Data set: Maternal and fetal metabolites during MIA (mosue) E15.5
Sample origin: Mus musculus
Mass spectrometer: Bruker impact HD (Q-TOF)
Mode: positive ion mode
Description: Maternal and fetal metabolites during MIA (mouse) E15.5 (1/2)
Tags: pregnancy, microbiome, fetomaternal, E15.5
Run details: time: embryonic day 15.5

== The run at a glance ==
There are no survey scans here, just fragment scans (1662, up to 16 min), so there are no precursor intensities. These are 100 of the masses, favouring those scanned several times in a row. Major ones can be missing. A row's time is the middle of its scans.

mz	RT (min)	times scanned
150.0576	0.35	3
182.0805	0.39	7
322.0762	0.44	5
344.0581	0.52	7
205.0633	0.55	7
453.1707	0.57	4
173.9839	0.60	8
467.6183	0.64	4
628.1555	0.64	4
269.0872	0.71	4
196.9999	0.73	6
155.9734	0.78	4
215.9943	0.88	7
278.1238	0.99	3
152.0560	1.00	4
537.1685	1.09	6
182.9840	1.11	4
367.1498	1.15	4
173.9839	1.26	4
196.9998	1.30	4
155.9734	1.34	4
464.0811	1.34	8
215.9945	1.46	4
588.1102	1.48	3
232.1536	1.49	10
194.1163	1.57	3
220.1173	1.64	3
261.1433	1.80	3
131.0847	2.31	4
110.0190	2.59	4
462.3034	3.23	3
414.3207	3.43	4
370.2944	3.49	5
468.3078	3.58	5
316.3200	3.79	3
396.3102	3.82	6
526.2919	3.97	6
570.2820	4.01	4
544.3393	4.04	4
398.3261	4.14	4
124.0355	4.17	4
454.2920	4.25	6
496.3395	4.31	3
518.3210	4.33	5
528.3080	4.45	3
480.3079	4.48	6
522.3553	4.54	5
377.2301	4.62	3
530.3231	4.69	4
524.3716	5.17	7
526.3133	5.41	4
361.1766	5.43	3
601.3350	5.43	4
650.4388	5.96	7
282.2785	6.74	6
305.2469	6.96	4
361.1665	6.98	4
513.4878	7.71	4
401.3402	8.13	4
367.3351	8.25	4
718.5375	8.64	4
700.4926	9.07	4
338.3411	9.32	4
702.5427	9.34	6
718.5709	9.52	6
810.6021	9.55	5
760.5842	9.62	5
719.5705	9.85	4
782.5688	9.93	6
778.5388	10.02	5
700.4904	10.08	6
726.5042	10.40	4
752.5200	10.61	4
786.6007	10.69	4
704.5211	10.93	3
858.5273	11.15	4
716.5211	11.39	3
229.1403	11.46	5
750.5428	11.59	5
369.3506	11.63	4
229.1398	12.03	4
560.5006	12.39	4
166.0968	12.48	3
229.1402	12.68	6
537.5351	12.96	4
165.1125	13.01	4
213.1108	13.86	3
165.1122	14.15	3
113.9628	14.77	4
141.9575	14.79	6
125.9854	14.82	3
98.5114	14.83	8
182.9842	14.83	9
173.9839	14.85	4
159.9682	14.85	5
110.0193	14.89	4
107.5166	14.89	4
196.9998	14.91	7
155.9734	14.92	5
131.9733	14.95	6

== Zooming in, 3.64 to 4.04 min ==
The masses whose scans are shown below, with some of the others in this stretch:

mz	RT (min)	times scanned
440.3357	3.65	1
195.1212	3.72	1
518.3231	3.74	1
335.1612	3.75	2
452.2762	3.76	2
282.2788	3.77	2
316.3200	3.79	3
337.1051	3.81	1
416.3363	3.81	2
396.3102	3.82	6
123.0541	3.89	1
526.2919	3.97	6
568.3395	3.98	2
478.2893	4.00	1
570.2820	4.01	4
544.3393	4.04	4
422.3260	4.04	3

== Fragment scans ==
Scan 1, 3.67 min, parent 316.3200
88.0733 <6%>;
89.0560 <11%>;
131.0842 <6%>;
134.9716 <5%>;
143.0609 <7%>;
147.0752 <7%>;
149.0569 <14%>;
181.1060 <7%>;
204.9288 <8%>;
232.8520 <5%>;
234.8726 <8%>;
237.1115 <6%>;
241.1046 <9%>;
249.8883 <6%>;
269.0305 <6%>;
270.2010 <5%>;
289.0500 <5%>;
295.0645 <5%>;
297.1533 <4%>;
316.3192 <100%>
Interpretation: Tentative composition C19H42NO2+. A better scan would help confirm this.

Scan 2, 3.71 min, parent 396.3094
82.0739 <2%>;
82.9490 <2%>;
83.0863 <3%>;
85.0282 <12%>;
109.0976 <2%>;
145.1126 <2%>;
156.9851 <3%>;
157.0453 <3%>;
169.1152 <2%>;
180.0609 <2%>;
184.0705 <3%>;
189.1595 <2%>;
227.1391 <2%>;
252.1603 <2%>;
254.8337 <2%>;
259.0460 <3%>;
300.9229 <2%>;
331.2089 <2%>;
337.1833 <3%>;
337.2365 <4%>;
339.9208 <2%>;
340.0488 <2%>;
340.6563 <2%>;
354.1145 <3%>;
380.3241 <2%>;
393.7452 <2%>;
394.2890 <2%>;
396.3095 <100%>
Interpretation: Tentative composition C23H42NO4+.

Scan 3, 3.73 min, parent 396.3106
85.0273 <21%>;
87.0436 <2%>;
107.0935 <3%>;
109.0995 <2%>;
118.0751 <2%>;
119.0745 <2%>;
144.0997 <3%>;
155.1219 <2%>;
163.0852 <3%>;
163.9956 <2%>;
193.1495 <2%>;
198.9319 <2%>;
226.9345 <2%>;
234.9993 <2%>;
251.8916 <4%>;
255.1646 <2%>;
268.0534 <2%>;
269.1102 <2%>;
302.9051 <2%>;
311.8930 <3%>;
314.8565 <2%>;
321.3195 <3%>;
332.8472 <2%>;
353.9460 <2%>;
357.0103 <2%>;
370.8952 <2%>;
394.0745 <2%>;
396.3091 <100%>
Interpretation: Tentative composition C23H42NO4+.

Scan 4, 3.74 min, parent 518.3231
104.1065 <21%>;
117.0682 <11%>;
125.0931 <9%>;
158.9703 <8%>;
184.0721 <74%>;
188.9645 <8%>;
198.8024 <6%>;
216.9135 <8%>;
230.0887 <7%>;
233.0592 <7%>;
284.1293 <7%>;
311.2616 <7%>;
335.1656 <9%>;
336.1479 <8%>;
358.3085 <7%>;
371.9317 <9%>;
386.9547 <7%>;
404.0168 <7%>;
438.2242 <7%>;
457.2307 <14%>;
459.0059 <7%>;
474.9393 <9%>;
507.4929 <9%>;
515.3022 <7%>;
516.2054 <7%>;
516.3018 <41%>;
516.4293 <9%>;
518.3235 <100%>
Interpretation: Fragments are those of a lysophosphatidylcholine. Mass fits LPC 18:3, C26H48NO7P, as [M+H]+.
Peaks:
- 104.1065 = C5H14NO+
- 158.9703 = C4H2NO4P+•
- 184.0721 = C5H15NO4P+
- 358.3085 = C24H40NO+
- 518.3235 = C26H49NO7P+ (precursor)

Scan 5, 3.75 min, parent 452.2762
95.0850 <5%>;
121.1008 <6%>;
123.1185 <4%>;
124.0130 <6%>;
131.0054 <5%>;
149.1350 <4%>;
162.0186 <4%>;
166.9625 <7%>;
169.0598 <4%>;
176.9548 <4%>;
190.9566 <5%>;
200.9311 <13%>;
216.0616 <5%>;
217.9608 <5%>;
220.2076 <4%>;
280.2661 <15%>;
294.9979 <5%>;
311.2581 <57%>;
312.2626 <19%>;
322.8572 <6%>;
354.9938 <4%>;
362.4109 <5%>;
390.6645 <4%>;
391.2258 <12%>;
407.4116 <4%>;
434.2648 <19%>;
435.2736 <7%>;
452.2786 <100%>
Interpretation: Fragments are those of a lysophosphatidylethanolamine. Mass fits LPE 16:1, C21H42NO7P, as [M+H]+.
Peaks:
- 95.0850 = C7H11+
- 121.1008 = C9H13+
- 216.0616 = C5H15NO6P+
- 311.2581 = C19H35O3+
- 434.2648 = C21H41NO6P+ (loss of H2O)
- 452.2786 = C21H43NO7P+ (precursor)

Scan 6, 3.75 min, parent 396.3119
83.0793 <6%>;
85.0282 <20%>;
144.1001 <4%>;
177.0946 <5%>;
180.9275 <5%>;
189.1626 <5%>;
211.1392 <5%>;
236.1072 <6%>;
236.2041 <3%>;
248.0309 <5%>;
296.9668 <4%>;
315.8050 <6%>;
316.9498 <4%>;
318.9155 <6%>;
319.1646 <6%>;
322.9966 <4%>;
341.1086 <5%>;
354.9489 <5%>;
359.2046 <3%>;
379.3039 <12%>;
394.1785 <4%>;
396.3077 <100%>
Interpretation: Tentative composition C23H42NO4+. A better scan would help confirm this.

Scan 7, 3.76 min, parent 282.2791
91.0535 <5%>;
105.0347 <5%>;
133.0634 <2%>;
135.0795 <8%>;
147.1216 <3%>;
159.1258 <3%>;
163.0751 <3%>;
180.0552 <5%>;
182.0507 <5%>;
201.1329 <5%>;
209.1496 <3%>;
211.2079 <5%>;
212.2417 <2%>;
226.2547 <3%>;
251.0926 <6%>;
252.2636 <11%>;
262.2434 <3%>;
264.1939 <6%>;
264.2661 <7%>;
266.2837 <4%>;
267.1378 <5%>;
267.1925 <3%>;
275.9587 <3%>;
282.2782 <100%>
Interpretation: Tentative composition C18H36NO+.

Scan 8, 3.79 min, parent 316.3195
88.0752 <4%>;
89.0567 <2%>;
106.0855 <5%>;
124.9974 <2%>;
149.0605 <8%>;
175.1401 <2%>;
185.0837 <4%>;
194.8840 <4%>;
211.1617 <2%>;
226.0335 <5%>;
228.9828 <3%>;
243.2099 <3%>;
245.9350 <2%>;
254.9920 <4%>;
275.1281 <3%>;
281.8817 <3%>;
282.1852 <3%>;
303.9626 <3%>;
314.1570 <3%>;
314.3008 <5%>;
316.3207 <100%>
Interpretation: Tentative composition C19H42NO2+. A better scan would help confirm this.

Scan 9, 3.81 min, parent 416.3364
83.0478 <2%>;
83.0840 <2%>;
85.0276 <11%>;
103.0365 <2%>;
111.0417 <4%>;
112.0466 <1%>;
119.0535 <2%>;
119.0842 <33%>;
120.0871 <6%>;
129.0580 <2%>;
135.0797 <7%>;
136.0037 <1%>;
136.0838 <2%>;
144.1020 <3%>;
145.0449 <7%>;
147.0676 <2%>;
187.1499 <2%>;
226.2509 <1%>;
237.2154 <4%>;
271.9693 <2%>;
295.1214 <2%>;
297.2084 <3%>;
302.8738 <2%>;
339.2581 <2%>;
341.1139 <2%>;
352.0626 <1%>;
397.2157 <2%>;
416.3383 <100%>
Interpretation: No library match. Ranked ion formulas (unconfirmed): C23H46NO5+, score 0.29. Low-mass fragments fit 144.1020 C7H14NO2+, 119.0842 C9H11+, 85.0276 C4H5O2+.

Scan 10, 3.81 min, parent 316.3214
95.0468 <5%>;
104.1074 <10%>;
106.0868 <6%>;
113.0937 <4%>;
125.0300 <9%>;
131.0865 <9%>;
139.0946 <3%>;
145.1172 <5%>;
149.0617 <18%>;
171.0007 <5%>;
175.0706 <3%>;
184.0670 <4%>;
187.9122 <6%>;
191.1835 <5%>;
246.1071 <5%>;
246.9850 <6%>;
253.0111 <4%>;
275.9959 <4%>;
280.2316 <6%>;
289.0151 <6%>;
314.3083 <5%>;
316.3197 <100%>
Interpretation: Tentative composition C19H42NO2+. A better scan would help confirm this.

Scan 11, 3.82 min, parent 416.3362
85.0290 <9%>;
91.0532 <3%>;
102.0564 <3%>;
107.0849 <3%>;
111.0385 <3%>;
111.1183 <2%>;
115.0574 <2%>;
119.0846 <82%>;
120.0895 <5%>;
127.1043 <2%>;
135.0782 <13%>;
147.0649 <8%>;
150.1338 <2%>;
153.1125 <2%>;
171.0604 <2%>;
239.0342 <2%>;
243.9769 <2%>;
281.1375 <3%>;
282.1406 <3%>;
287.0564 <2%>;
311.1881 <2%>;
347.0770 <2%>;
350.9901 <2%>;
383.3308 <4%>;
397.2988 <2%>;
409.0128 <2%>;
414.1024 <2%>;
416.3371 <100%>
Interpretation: Tentative composition C23H46NO5+. The call may need more than this one scan.
Peaks:
- 107.0849 = C8H11+
- 119.0846 = C9H11+
- 147.0649 = C6H11O4+
- 416.3371 = C23H46NO5+ (precursor)

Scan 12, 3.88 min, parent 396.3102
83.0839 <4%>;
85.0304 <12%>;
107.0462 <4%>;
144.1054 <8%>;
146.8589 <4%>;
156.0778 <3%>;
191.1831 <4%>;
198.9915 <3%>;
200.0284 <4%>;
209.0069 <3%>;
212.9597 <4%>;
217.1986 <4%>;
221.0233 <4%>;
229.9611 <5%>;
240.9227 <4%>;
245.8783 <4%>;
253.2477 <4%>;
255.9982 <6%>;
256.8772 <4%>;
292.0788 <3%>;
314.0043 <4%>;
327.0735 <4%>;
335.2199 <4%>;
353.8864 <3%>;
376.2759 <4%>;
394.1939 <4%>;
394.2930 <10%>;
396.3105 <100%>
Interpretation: Tentative composition C23H42NO4+.

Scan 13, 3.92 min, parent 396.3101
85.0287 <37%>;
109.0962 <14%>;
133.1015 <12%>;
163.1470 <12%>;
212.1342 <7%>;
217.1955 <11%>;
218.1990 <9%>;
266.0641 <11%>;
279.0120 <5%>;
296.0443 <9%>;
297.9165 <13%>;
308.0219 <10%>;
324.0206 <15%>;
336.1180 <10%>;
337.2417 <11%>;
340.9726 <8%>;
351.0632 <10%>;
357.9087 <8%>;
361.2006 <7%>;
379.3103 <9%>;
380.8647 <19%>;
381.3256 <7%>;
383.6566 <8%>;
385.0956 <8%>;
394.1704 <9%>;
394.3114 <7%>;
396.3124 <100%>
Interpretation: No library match. No confident formula. Low-mass fragments fit 163.1470 C12H19+, 85.0287 C4H5O2+.

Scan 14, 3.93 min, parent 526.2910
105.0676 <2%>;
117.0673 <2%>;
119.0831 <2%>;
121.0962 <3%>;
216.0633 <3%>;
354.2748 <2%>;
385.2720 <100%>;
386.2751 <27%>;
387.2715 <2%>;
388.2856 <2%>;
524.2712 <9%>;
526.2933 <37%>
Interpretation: lysophosphatidylethanolamine; LPE 22:6; C27H44NO7P; [M+H]+. Double-bond position and branching are not determined.
Peaks:
- 385.2720 = C25H37O3+
- 526.2933 = C27H45NO7P+ (precursor)

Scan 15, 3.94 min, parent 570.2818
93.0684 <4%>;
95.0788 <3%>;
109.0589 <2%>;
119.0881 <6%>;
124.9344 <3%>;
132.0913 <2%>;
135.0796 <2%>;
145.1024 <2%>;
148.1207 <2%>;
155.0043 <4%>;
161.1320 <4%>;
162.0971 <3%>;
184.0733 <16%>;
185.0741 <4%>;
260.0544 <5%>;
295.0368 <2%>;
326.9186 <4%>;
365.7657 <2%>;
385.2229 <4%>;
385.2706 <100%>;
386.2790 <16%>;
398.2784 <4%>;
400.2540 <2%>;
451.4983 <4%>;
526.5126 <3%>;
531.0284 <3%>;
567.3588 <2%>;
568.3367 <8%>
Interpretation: Likely formula C28H44NO9P ([M+H]+, ion C28H45NO9P+).

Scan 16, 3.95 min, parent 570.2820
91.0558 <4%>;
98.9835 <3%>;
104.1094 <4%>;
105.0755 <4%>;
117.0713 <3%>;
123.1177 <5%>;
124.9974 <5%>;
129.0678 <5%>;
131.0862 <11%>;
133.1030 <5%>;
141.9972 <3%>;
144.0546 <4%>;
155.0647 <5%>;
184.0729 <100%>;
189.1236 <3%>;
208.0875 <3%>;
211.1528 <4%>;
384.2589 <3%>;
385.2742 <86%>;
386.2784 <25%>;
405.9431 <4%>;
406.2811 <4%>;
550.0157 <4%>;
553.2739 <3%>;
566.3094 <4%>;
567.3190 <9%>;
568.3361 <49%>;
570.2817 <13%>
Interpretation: Tentative composition C28H45NO9P+. A better scan would help confirm this.
Peaks:
- 184.0729 = C5H15NO4P+
- 570.2817 = C28H45NO9P+ (precursor)

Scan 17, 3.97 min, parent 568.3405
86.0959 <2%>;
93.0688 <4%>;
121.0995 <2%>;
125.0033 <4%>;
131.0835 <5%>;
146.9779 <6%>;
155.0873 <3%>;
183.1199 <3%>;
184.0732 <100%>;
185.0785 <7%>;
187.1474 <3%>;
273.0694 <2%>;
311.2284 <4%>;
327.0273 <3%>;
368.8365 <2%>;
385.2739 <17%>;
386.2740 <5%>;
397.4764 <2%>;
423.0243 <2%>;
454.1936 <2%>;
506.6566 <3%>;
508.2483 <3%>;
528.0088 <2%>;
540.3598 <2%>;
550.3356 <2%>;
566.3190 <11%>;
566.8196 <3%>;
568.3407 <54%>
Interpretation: Tentatively the lipid LPC 22:6 (C30H50NO7P, [M+H]+). A better scan would help confirm this.
Peaks:
- 93.0688 = C7H9+
- 184.0732 = C5H15NO4P+
- 568.3407 = C30H51NO7P+ (precursor)

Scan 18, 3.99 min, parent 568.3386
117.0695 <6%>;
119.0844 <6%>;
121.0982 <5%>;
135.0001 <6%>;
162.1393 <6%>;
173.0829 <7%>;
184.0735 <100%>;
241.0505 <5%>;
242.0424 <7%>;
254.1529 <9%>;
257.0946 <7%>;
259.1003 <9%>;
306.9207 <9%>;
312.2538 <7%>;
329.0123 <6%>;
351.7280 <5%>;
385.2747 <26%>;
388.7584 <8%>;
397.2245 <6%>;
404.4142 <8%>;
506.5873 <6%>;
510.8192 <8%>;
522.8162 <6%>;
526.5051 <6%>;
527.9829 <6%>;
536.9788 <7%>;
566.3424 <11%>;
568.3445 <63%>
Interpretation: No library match. No confident formula. Low-mass fragments fit 119.0844 C9H11+, 117.0695 C9H9+.

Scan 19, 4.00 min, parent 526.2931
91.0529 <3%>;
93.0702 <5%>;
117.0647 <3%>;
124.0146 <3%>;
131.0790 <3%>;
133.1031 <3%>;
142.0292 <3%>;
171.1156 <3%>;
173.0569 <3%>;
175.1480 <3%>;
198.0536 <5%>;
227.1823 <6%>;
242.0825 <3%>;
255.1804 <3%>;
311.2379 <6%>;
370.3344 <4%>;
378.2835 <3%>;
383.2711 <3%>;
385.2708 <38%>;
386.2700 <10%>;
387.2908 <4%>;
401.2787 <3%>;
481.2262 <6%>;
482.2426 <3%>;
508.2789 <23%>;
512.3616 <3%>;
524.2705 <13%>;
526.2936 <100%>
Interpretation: Tentative composition C27H45NO7P+.
Peaks:
- 91.0529 = C7H7+
- 93.0702 = C7H9+
- 124.0146 = C2H7NO3P+
- 171.1156 = C13H15+
- 173.0569 = C4H14O5P+
- 175.1480 = C13H19+
- 198.0536 = C12H8NO2+
- 385.2708 = C25H37O3+
- 401.2787 = C22H42O4P+
- 508.2789 = C27H43NO6P+ (loss of H2O)
- 526.2936 = C27H45NO7P+ (precursor)

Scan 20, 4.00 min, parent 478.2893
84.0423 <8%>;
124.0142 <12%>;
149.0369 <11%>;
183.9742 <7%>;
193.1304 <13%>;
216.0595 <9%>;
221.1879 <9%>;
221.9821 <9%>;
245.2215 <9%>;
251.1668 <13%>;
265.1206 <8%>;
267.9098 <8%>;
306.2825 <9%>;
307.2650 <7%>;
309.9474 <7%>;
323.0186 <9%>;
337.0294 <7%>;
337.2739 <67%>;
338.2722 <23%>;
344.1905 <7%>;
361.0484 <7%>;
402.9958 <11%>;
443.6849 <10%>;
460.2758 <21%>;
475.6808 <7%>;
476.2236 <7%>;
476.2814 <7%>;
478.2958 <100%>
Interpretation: Level 4: C23H45NO7P+.
Peaks:
- 124.0142 = C6H4O3+•
- 221.1879 = C15H25O+
- 251.1668 = C18H21N+•
- 337.2739 = C21H37O3+
- 478.2958 = C23H45NO7P+ (precursor)

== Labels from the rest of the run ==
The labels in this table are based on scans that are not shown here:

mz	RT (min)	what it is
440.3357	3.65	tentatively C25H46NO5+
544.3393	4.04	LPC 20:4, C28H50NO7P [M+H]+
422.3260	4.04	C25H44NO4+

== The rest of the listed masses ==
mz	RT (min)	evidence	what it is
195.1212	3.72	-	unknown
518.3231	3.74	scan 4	LPC 18:3, C26H48NO7P [M+H]+
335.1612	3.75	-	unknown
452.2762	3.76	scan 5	LPE 16:1, C21H42NO7P [M+H]+
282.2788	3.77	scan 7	tentatively C18H36NO+
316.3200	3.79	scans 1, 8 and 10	tentatively C19H42NO2+
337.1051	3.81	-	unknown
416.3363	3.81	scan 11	tentatively C23H46NO5+
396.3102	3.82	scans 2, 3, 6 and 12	tentatively C23H42NO4+
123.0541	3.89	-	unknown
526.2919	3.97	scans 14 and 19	LPE 22:6, C27H44NO7P [M+H]+
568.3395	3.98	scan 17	tentatively LPC 22:6, C30H50NO7P [M+H]+
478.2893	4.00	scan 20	C23H45NO7P+
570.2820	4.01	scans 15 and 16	probably C28H44NO9P [M+H]+